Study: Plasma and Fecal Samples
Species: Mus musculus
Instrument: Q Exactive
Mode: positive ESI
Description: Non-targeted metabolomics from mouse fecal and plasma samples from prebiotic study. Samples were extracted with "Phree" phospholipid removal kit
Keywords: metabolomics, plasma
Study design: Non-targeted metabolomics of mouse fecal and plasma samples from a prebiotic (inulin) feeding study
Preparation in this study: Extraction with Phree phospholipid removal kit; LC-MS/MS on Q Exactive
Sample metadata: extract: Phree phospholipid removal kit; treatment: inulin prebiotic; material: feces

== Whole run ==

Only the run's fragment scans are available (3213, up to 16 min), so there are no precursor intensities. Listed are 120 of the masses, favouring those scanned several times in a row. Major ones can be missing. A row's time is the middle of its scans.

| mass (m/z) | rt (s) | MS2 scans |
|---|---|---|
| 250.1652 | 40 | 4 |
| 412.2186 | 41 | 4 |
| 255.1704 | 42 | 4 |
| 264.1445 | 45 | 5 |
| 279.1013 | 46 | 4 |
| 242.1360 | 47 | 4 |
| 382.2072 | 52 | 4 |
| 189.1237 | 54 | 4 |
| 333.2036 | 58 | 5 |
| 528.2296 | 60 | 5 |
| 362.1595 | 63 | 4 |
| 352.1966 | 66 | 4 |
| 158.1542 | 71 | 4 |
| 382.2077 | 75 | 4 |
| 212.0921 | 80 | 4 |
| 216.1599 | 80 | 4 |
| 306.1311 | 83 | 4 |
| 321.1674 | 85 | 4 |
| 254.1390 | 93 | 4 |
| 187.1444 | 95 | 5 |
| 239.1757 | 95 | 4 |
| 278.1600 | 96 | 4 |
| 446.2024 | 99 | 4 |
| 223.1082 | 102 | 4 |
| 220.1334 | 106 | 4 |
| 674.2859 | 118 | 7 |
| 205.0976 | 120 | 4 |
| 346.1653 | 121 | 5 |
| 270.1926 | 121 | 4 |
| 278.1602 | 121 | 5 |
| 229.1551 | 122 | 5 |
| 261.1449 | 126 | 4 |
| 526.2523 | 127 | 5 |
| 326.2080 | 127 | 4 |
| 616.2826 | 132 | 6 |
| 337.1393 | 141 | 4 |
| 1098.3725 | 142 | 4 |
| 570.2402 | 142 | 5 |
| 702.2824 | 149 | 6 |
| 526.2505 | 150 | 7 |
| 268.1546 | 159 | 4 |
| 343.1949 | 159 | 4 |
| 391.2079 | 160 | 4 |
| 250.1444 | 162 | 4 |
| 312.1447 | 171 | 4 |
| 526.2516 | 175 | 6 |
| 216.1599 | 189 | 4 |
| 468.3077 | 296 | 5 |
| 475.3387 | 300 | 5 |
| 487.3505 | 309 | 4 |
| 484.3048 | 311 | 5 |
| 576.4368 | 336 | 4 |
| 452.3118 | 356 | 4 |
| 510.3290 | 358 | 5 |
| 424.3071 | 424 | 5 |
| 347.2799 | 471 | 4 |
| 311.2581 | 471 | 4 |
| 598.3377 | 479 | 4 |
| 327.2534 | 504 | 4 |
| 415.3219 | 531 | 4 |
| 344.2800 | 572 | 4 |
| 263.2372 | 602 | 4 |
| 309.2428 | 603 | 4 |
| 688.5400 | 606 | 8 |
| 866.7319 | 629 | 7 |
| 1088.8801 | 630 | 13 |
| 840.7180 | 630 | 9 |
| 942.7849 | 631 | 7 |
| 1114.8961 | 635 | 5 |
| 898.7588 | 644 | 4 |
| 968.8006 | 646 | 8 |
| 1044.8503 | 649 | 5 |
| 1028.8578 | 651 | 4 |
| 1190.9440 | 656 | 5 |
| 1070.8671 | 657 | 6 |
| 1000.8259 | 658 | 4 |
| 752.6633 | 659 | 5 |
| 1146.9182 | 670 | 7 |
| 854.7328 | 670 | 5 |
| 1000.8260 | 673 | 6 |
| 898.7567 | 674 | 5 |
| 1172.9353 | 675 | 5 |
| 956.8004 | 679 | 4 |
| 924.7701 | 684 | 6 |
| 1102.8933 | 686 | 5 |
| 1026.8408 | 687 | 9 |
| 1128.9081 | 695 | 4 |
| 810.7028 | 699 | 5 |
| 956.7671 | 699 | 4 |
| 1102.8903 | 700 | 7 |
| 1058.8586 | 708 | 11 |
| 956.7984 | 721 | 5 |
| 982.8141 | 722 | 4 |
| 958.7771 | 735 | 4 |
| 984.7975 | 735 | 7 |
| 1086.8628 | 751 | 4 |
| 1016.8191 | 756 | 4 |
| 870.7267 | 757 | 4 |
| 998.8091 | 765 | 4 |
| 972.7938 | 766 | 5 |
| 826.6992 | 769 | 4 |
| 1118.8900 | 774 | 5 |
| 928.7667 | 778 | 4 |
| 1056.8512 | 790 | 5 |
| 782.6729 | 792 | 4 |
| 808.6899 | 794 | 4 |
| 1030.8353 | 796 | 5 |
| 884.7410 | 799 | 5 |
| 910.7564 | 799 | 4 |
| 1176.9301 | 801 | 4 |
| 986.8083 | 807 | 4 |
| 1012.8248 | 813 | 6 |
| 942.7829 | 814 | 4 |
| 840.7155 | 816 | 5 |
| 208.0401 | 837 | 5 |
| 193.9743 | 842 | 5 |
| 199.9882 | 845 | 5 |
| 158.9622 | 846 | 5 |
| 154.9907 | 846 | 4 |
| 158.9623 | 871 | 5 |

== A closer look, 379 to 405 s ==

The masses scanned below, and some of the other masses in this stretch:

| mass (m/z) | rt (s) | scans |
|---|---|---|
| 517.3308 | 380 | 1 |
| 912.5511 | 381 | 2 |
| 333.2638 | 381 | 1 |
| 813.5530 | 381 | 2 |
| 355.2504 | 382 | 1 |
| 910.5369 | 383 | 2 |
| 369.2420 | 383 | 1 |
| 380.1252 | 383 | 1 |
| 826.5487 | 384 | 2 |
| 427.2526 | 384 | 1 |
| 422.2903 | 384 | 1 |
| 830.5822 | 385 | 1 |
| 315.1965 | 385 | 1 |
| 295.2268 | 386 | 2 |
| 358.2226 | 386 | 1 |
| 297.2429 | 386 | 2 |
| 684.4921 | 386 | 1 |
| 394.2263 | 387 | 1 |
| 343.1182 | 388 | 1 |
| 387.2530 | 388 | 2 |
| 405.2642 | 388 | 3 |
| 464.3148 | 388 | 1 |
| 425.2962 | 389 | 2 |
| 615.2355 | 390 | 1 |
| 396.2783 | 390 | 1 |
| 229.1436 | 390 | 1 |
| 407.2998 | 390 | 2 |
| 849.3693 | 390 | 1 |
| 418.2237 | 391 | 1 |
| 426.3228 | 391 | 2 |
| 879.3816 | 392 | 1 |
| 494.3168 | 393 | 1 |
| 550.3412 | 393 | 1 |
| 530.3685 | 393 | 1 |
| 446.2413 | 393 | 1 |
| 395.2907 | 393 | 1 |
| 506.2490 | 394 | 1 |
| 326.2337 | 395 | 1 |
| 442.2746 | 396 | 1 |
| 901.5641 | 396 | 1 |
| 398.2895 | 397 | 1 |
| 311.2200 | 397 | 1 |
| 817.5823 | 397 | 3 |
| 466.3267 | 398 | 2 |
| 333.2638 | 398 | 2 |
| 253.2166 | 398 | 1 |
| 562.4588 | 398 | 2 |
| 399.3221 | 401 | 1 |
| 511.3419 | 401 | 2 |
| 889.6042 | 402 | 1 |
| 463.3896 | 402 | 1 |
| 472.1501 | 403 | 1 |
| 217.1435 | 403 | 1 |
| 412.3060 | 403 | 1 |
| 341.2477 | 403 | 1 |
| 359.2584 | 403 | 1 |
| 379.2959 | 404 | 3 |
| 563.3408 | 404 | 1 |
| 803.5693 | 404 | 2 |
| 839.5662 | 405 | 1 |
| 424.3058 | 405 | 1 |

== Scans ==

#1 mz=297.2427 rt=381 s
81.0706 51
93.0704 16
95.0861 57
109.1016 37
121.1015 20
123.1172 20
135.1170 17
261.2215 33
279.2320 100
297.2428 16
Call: Ion formula C18H33O3+; adduct and structure open.
Peak assignments: 81.0706 C6H9+; 93.0704 C7H9+; 95.0861 C7H11+; 109.1016 C8H13+; 121.1015 C9H13+; 123.1172 C9H15+; 135.1170 C10H15+; 261.2215 C18H29O+ (loss of 2 H2O); 279.2320 C18H31O2+ (loss of H2O); 297.2428 C18H33O3+ precursor

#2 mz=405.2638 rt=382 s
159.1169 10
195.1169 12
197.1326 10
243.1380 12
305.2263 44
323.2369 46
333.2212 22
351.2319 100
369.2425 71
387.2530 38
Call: 3a-7,12-diketo-cholanic-acid, C24H36O5, [M+H]+, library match (level 2). SMILES C(=O)(O)CCC(C)C1CCC2C3C(=O)CC4CC(O)CCC4(C)C3CC(=O)C12C Isomers are not excluded.
Peak assignments: 159.1169 C12H15+; 195.1169 C15H15+; 197.1326 C15H17+; 243.1380 C16H19O2+; 305.2263 C23H29+; 323.2369 C23H31O+; 333.2212 C24H29O+; 351.2319 C24H31O2+ (loss of 3 H2O); 369.2425 C24H33O3+ (loss of 2 H2O); 387.2530 C24H35O4+ (loss of H2O)

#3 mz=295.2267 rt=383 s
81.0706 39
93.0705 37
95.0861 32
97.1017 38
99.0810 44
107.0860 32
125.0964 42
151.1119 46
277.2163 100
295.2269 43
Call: Ion formula C18H31O3+; adduct and structure open.
Peak assignments: 81.0706 C6H9+; 93.0705 C7H9+; 95.0861 C7H11+; 97.1017 C7H13+; 99.0810 C6H11O+; 107.0860 C8H11+; 125.0964 C8H13O+; 151.1119 C10H15O+; 277.2163 C18H29O2+ (loss of H2O); 295.2269 C18H31O3+ precursor

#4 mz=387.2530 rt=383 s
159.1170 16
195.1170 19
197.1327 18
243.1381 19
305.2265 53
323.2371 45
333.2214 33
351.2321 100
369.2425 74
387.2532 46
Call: Elutes with scan 2, and the two masses fit one molecule, C24H36O5, as [M+H]+ there and [M+H-H2O]+ here. So this ion is probably C24H35O4+.
Peak assignments: 159.1170 C12H15+; 195.1170 C15H15+; 197.1327 C15H17+; 243.1381 C16H19O2+; 305.2265 C23H29+; 323.2371 C23H31O+ (loss of CH2O2 + H2O); 333.2214 C24H29O+ (loss of 3 H2O); 351.2321 C24H31O2+ (loss of 2 H2O); 369.2425 C24H33O3+ (loss of H2O); 387.2532 C24H35O4+ precursor

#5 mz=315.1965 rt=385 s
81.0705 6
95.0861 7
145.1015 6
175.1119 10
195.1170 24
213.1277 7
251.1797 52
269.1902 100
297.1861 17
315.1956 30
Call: Ion formula C20H27O3+; adduct and structure open.
Peak assignments: 81.0705 C6H9+; 95.0861 C7H11+; 145.1015 C11H13+; 175.1119 C12H15O+; 195.1170 C15H15+; 213.1277 C15H17O+; 251.1797 C19H23+ (loss of CH2O2 + H2O); 269.1902 C19H25O+ (loss of CH2O2); 297.1861 C20H25O2+ (loss of H2O); 315.1956 C20H27O3+ precursor

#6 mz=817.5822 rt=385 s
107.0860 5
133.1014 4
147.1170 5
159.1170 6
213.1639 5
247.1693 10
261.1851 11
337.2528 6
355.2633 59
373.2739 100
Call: Ion formula C48H81O10+; adduct and structure open. Likely class: Steroids and steroid derivatives.
Peak assignments: 107.0860 C8H11+; 133.1014 C10H13+; 147.1170 C11H15+; 159.1170 C12H15+; 213.1639 C16H21+; 247.1693 C16H23O2+; 261.1851 C17H25O2+; 337.2528 C24H33O+; 355.2633 C24H35O2+; 373.2739 C24H37O3+

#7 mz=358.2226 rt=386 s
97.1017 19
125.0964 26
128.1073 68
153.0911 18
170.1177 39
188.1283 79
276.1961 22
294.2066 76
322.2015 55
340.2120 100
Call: Ion formula C18H32NO6+; adduct and structure open.
Peak assignments: 97.1017 C7H13+; 125.0964 C8H13O+; 128.1073 C7H14NO+; 153.0911 C9H13O2+; 170.1177 C9H16NO2+; 188.1283 C9H18NO3+; 276.1961 C17H26NO2+; 294.2066 C17H28NO3+ (loss of CH2O2 + H2O); 322.2015 C18H28NO4+ (loss of 2 H2O); 340.2120 C18H30NO5+ (loss of H2O)

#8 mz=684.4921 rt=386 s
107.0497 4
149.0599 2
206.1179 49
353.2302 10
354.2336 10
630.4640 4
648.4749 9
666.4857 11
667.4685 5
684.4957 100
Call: Ion C40H66N3O6+, likely [M+H]+ of C40H65N3O6; structure open.
Possible structures for C40H65N3O6 [M+H]+ (probability): CC(CCC(=O)NCCCCNCCCNC(=O)CCc1ccc(O)cc1)C1CCC2C3C(O)CC4CC(O)CCC4(C)C3CC(O)C12C (in silico) 0.13; CC(CCC(=O)NCCCCNCCCNC(=O)CCc1ccc(O)cc1)C1CCC2C3C(O)C(O)C4CC(O)CCC4(C)C3CCC12C (in silico) 0.04; CC(CCC(=O)NCCCNCCCCNC(=O)CCc1ccc(O)cc1)C1CCC2C3C(O)CC4CC(O)CCC4(C)C3CC(O)C12C (in silico) 0.03; something else 0.80
Peak assignments: 107.0497 C7H7O+; 206.1179 C12H16NO2+; 353.2302 C18H31N3O4+•; 354.2336 C27H30+•; 630.4640 C40H60N3O3+ (loss of 3 H2O); 648.4749 C40H62N3O4+ (loss of 2 H2O); 666.4857 C40H64N3O5+ (loss of H2O); 667.4685 C40H63N2O6+ (loss of NH3); 684.4957 C40H66N3O6+ precursor

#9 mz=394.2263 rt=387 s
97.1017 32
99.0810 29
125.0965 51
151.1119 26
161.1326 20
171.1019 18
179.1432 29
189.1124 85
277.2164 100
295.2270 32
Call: Low-mass fragments fit 161.1326 C12H17+, 125.0965 C8H13O+, 99.0810 C6H11O+, 97.1017 C7H13+. No formula scored well. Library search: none.

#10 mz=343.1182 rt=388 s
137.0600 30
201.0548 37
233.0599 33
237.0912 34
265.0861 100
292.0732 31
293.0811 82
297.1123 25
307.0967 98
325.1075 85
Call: Ion formula C19H19O6+; adduct and structure open.
Peak assignments: 137.0600 C8H9O2+; 201.0548 C12H9O3+; 233.0599 C16H9O2+; 237.0912 C16H13O2+; 265.0861 C17H13O3+ (loss of C2H6O3); 292.0732 C18H12O4+•; 293.0811 C18H13O4+; 297.1123 C18H17O4+ (loss of CH2O2); 307.0967 C19H15O4+ (loss of 2 H2O); 325.1075 C19H17O5+ (loss of H2O)

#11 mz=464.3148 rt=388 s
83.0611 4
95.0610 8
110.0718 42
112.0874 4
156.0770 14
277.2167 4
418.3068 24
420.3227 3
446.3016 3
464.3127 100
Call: Ion formula C25H42N3O5+; adduct and structure open. Likely class: Carboxylic acids and derivatives.
Peak assignments: 83.0611 C4H7N2+; 95.0610 C5H7N2+; 110.0718 C5H8N3+; 112.0874 C5H10N3+; 156.0770 C6H10N3O2+; 277.2167 C18H29O2+; 418.3068 C24H40N3O3+ (loss of CH2O2); 420.3227 C24H42N3O3+ (loss of CO2); 446.3016 C25H40N3O4+ (loss of H2O); 464.3127 C25H42N3O5+ precursor

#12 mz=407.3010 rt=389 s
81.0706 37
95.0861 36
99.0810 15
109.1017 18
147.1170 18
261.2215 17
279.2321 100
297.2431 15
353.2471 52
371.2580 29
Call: Ion C21H43O7+, likely [M+H]+ of C21H42O7; structure open.
Peak assignments: 81.0706 C6H9+; 95.0861 C7H11+; 99.0810 C6H11O+; 109.1017 C8H13+; 147.1170 C11H15+; 261.2215 C18H29O+; 279.2321 C18H31O2+; 297.2431 C18H33O3+

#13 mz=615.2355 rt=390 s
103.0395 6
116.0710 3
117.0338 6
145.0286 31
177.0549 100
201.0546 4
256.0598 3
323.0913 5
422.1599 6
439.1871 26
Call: Best ion formula, uncertain: C34H35N2O9+.
Peak assignments: 103.0395 C4H7O3+; 117.0338 C8H5O+; 145.0286 C9H5O2+; 177.0549 C10H9O3+; 323.0913 C19H15O5+; 422.1599 C24H24NO6+; 439.1871 C24H27N2O6+

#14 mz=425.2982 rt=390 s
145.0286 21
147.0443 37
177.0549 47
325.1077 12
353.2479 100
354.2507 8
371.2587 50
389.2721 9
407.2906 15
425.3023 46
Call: No formula scored well. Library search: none.

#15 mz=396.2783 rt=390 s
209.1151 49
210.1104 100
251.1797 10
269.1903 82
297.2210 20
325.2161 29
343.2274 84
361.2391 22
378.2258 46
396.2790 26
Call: No formula scored well. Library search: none.

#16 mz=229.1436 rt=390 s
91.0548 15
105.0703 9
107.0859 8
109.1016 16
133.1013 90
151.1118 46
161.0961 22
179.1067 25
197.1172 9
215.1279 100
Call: Ion C12H21O4+, likely [M+H]+ of C12H20O4; structure open.
Peak assignments: 91.0548 C7H7+; 105.0703 C8H9+; 107.0859 C8H11+; 109.1016 C8H13+; 133.1013 C10H13+; 151.1118 C10H15O+ (loss of C2H6O3); 161.0961 C11H13O+; 179.1067 C11H15O2+; 197.1172 C11H17O3+ (loss of CH4O); 215.1279 C11H19O4+ (loss of CH2)

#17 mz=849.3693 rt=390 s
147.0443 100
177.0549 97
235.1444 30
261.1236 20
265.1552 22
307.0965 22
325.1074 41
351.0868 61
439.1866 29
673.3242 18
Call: Ion C47H53N4O11+, likely [M+H]+ of C47H52N4O11; structure open.
Peak assignments: 147.0443 C9H7O2+; 177.0549 C10H9O3+; 235.1444 C13H19N2O2+; 261.1236 C14H17N2O3+; 265.1552 C14H21N2O3+; 307.0965 C19H15O4+; 325.1074 C19H17O5+; 439.1866 C24H27N2O6+; 673.3242 C37H45N4O8+

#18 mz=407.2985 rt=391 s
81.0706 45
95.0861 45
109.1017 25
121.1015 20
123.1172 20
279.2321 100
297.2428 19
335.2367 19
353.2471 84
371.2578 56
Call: Best ion formula, uncertain: C21H43O7+.
Peak assignments: 81.0706 C6H9+; 95.0861 C7H11+; 109.1017 C8H13+; 121.1015 C9H13+; 123.1172 C9H15+; 279.2321 C18H31O2+; 297.2428 C18H33O3+

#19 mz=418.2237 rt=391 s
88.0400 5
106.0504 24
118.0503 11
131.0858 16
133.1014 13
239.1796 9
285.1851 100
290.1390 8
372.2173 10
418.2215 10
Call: Ion formula C23H32NO6+; adduct and structure open. Likely class: Prenol lipids.
Peak assignments: 88.0400 C3H6NO2+; 106.0504 C3H8NO3+; 118.0503 C4H8NO3+; 131.0858 C10H11+; 133.1014 C10H13+; 239.1796 C18H23+; 285.1851 C19H25O2+; 290.1390 C16H20NO4+; 372.2173 C22H30NO4+ (loss of CH2O2); 418.2215 C23H32NO6+ precursor

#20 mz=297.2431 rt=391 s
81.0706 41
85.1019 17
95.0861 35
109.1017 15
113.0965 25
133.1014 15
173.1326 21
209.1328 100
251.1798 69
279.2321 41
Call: Ion formula C18H33O3+; adduct and structure open.
Peak assignments: 81.0706 C6H9+; 85.1019 C6H13+; 95.0861 C7H11+; 109.1017 C8H13+; 113.0965 C7H13O+; 133.1014 C10H13+; 279.2321 C18H31O2+ (loss of H2O)

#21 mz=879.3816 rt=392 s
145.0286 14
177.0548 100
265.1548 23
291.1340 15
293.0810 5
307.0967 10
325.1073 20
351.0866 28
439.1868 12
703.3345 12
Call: Ion C48H55N4O12+, likely [M+H]+ of C48H54N4O12; structure open.
Peak assignments: 145.0286 C9H5O2+; 177.0548 C10H9O3+; 265.1548 C14H21N2O3+; 291.1340 C15H19N2O4+; 293.0810 C18H13O4+; 307.0967 C19H15O4+; 325.1073 C19H17O5+; 351.0866 C20H15O6+; 439.1868 C24H27N2O6+; 703.3345 C38H47N4O9+

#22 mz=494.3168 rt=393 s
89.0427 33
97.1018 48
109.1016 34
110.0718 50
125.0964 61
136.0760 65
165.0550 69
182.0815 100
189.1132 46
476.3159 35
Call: Low-mass fragments fit 136.0760 C8H10NO+, 125.0964 C8H13O+, 109.1016 C8H13+, 97.1018 C7H13+. Possible markers: 136.0760 (tyrosine immonium). No formula scored well. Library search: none.

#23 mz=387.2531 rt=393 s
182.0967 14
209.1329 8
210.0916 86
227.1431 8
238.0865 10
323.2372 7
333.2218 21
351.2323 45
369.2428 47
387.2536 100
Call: Elutes with scan 2, and together they fit one molecule, C24H36O5, as [M+H]+ there and [M+H-H2O]+ here. That would make the ion C24H35O4+.
Peak assignments: 209.1329 C16H17+; 227.1431 C16H19O+; 323.2372 C23H31O+ (loss of CH2O2 + H2O); 333.2218 C24H29O+ (loss of 3 H2O); 351.2323 C24H31O2+ (loss of 2 H2O); 369.2428 C24H33O3+ (loss of H2O); 387.2536 C24H35O4+ precursor

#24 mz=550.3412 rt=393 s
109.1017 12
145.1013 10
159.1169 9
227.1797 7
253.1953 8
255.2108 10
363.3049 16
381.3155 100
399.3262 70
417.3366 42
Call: Ion C27H52NO8S+, likely [M+NH4]+ of C27H48O8S; structure open.

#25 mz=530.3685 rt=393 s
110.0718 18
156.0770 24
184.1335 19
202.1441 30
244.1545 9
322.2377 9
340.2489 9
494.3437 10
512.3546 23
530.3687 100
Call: Best ion formula, uncertain: C28H52NO8+. A better scan would help confirm this.
Peak assignments: 184.1335 C10H18NO2+; 202.1441 C10H20NO3+; 244.1545 C12H22NO4+; 322.2377 C19H32NO3+; 340.2489 C19H34NO4+; 530.3687 C28H52NO8+ precursor

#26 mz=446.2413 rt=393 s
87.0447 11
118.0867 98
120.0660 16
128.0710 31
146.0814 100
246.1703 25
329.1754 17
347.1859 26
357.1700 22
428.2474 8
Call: Low-mass fragments fit 146.0814 C6H12NO3+, 128.0710 C6H10NO2+, 120.0660 C4H10NO3+, 118.0867 C5H12NO2+, 87.0447 C4H7O2+. No formula scored well. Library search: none.

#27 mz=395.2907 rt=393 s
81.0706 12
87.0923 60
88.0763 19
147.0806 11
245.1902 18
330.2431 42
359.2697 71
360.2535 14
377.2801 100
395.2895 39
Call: Ion C22H39N2O4+, likely [M+H]+ of C22H38N2O4; structure open.
Peak assignments: 81.0706 C6H9+; 87.0923 C4H11N2+; 88.0763 C4H10NO+; 147.0806 C10H11O+; 245.1902 C17H25O+; 330.2431 C21H32NO2+; 359.2697 C22H35N2O2+ (loss of 2 H2O); 360.2535 C22H34NO3+ (loss of H2O + NH3); 377.2801 C22H37N2O3+ (loss of H2O); 395.2895 C22H39N2O4+ precursor

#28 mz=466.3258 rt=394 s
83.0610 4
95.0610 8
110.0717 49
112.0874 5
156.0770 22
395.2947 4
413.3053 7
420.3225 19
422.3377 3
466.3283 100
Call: Best ion formula, uncertain: C25H44N3O5+.
Possible structures for C25H43N3O5 [M+H]+ (probability): O=C(O)CCCCCCCCCCCCCCCCCC(=O)NC(Cc1cnc[nH]1)C(=O)O (in silico) 0.10; something else 0.90
Peak assignments: 83.0610 C4H7N2+; 95.0610 C5H7N2+; 110.0717 C5H8N3+; 112.0874 C5H10N3+; 156.0770 C6H10N3O2+; 413.3053 C25H39N3O2+•; 420.3225 C24H42N3O3+ (loss of CH2O2); 422.3377 C24H44N3O3+ (loss of CO2); 466.3283 C25H44N3O5+ precursor

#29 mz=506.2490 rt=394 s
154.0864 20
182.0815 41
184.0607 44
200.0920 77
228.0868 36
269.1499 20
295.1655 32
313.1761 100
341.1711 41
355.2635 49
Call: Formula candidates: C25H36N3O8+ 0.22. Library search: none.

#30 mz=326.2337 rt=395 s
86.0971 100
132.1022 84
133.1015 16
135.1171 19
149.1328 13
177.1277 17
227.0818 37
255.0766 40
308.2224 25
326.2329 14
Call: Ion formula C18H32NO4+; adduct and structure open.
Possible structures for C18H31NO4 [M+H]+ (probability): N-<9,10-dihydrojasmonoyl>-(S)-isoleucine, CCCCCC1C(=O)CCC1CC(=O)NC(C(=O)O)C(C)CC 0.21; something else 0.79
Peak assignments: 86.0971 C5H12N+; 132.1022 C6H14NO2+; 133.1015 C10H13+; 135.1171 C10H15+; 149.1328 C11H17+; 177.1277 C12H17O+; 308.2224 C18H30NO3+ (loss of H2O); 326.2329 C18H32NO4+ precursor

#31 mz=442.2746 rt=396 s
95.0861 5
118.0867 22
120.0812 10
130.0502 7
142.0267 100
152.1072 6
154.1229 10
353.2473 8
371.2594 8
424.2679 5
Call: Low-mass fragments fit 154.1229 C9H16NO+, 130.0502 C5H8NO3+, 120.0812 C8H10N+, 118.0867 C5H12NO2+, 95.0861 C7H11+. Formula candidates: C22H40N3O4S+ 0.27. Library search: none.

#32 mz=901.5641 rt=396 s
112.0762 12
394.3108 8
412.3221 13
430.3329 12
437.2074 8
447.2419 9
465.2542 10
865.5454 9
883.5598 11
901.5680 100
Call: Losses from the precursor: 2 H2O to 865.5454. Low-mass fragments fit 112.0762 C6H10NO+. No formula scored well. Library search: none.

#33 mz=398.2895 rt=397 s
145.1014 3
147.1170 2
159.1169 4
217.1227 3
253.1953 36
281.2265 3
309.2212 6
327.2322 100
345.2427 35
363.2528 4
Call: Ion C22H40NO5+, likely [M+NH4]+ of C22H36O5; structure open. Likely class: Steroids and steroid derivatives.
Possible structures for C22H36O5 [M+NH4]+ (probability): Bisnorcholic acid, CC(C(=O)O)C1CCC2C3C(O)CC4CC(O)CCC4(C)C3CC(O)C12C 0.40; Dinoravicholic acid, CC(C(=O)O)C1C(O)CC2C3C(O)CC4CC(O)CCC4(C)C3CCC21C 0.08; Dinorhyocholic acid, CC(C(=O)O)C1CCC2C3C(O)C(O)C4CC(O)CCC4(C)C3CCC12C 0.05; something else 0.47
Peak assignments: 253.1953 C19H25+; 309.2212 C22H29O+; 327.2322 C22H31O2+; 345.2427 C22H33O3+ (loss of 2 H2O + NH3); 363.2528 C22H35O4+ (loss of H2O + NH3)

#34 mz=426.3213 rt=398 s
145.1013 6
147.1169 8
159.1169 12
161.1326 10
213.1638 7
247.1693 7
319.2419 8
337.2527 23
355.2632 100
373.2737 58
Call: cholic acid, C24H40O5, [M+NH4]+, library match (level 2). SMILES CC(CCC(=O)O)C1CCC2C3C(O)CC4CC(O)CCC4(C)C3CC(O)C12C.
Peak assignments: 145.1013 C11H13+; 147.1169 C11H15+; 159.1169 C12H15+; 161.1326 C12H17+; 213.1638 C16H21+; 337.2527 C24H33O+; 355.2632 C24H35O2+; 373.2737 C24H37O3+ (loss of 2 H2O + NH3)

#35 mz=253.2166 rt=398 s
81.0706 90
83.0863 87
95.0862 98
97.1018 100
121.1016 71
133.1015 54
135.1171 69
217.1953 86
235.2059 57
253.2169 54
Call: Ion formula C16H29O2+; adduct and structure open. Likely class: Fatty Acyls.
Peak assignments: 81.0706 C6H9+; 83.0863 C6H11+; 95.0862 C7H11+; 97.1018 C7H13+; 121.1016 C9H13+; 133.1015 C10H13+; 135.1171 C10H15+; 217.1953 C16H25+ (loss of 2 H2O); 235.2059 C16H27O+ (loss of H2O); 253.2169 C16H29O2+ precursor

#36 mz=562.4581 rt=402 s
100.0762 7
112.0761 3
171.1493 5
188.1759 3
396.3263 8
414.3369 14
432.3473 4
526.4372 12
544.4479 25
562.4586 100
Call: Ion C33H60N3O4+, likely [M+H]+ of C33H59N3O4; structure open. Likely class: Steroids and steroid derivatives.
Peak assignments: 100.0762 C5H10NO+; 112.0761 C6H10NO+; 171.1493 C9H19N2O+; 188.1759 C9H22N3O+; 414.3369 C27H44NO2+; 432.3473 C27H46NO3+; 526.4372 C33H56N3O2+ (loss of 2 H2O); 544.4479 C33H58N3O3+ (loss of H2O); 562.4586 C33H60N3O4+ precursor

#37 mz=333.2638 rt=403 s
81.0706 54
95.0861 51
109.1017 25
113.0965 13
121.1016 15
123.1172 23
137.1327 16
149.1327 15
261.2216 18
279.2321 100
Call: Ion C18H37O5+, likely [M+H]+ of C18H36O5; structure open. Likely class: Fatty Acyls.
Possible structures for C18H36O5 [M+H]+ (probability): CCCCCC(O)C(O)CC(O)CCCCCCCCC(=O)O (in silico) 0.05; 9,10,13-trihydroxystearic acid, CCCCCC(O)CCC(O)C(O)CCCCCCCC(=O)O 0.04; 9,12,13-trihydroxyoctadecanoic acid, CCCCCC(O)C(O)CCC(O)CCCCCCCC(=O)O (in silico) 0.03; something else 0.88
Peak assignments: 81.0706 C6H9+; 95.0861 C7H11+; 109.1017 C8H13+; 113.0965 C7H13O+; 121.1016 C9H13+; 123.1172 C9H15+; 137.1327 C10H17+; 149.1327 C11H17+; 261.2216 C18H29O+; 279.2321 C18H31O2+ (loss of 3 H2O)

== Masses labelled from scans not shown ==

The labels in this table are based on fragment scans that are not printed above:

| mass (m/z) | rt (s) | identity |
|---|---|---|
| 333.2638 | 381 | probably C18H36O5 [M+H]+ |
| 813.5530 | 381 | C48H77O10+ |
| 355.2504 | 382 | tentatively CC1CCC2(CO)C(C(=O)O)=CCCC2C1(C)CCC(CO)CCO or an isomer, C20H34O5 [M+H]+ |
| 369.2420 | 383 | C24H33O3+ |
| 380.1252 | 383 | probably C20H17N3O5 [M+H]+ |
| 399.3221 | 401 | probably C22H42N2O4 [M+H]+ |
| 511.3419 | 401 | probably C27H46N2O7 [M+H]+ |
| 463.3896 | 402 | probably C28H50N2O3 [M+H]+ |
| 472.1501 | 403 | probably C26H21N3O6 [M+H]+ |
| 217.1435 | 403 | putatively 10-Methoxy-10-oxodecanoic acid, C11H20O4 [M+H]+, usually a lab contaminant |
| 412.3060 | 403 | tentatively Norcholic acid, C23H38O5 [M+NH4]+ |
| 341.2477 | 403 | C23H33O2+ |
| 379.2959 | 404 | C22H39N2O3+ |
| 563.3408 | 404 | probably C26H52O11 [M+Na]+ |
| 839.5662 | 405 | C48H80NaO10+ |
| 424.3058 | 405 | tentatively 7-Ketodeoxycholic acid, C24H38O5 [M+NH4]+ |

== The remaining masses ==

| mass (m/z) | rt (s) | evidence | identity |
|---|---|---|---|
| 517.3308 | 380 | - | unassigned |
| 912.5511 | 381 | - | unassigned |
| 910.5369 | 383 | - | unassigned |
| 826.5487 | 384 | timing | probably [2M+NH4]+ of the molecule that gives 405.2642 (putatively 3a-7,12-diketo-cholanic-acid) |
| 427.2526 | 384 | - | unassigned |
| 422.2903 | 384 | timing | probably [M+NH4]+ of the molecule that gives 405.2642 (putatively 3a-7,12-diketo-cholanic-acid) |
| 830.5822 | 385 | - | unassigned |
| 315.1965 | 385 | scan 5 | C20H27O3+ |
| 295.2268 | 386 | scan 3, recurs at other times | C18H31O3+ (perhaps background, or a peak's tail) |
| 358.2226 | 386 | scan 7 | C18H32NO6+ |
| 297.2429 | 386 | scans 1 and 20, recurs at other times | C18H33O3+ (perhaps background, or a peak's tail) |
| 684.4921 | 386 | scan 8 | probably C40H65N3O6 [M+H]+ |
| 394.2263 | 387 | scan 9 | unassigned |
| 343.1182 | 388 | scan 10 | C19H19O6+ |
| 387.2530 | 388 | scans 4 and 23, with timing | probably [M+H-H2O]+ of the molecule that gives 405.2642 (putatively 3a-7,12-diketo-cholanic-acid) |
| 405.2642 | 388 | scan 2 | putatively 3a-7,12-diketo-cholanic-acid, C24H36O5 [M+H]+ |
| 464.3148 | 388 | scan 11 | C25H42N3O5+ |
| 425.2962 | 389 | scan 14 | unassigned |
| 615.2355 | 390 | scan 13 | tentatively C34H35N2O9+ |
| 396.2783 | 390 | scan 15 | unassigned |
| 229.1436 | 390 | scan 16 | probably C12H20O4 [M+H]+ |
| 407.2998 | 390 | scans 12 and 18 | probably C21H42O7 [M+H]+ |
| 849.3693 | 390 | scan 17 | probably C47H52N4O11 [M+H]+ |
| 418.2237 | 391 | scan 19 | C23H32NO6+ |
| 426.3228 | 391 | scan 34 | putatively cholic acid, C24H40O5 [M+NH4]+ |
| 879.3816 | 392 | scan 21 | probably C48H54N4O12 [M+H]+ |
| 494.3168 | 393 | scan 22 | unassigned |
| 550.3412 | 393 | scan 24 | probably C27H48O8S [M+NH4]+ |
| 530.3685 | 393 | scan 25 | tentatively C28H52NO8+ |
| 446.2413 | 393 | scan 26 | unassigned |
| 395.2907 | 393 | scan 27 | probably C22H38N2O4 [M+H]+ |
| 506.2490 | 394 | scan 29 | unassigned |
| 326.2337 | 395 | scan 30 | C18H32NO4+ |
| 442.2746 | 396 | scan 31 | unassigned |
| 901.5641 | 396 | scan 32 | unassigned |
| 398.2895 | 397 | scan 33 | probably C22H36O5 [M+NH4]+ |
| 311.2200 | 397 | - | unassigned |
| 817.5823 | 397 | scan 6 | C48H81O10+ |
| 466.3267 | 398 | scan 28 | tentatively C25H44N3O5+ |
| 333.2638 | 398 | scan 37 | probably C18H36O5 [M+H]+ |
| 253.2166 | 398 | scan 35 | C16H29O2+ |
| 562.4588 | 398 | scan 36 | probably C33H59N3O4 [M+H]+ |
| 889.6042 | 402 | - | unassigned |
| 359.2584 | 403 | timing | probably [M+H-2H2O]+ of the molecule that gives 412.3060 (tentatively Norcholic acid) |
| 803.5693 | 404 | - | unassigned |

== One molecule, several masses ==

- At 388 s, 4 masses probably come from one molecule, putatively 3a-7,12-diketo-cholanic-acid (C24H36O5): 405.2642 [M+H]+, 422.2903 [M+NH4]+, 387.2530 [M+H-H2O]+ and 826.5487 [2M+NH4]+.
- At 403 s, 2 masses probably come from one molecule, tentatively Norcholic acid (C23H38O5): 412.3060 [M+NH4]+ and 359.2584 [M+H-2H2O]+.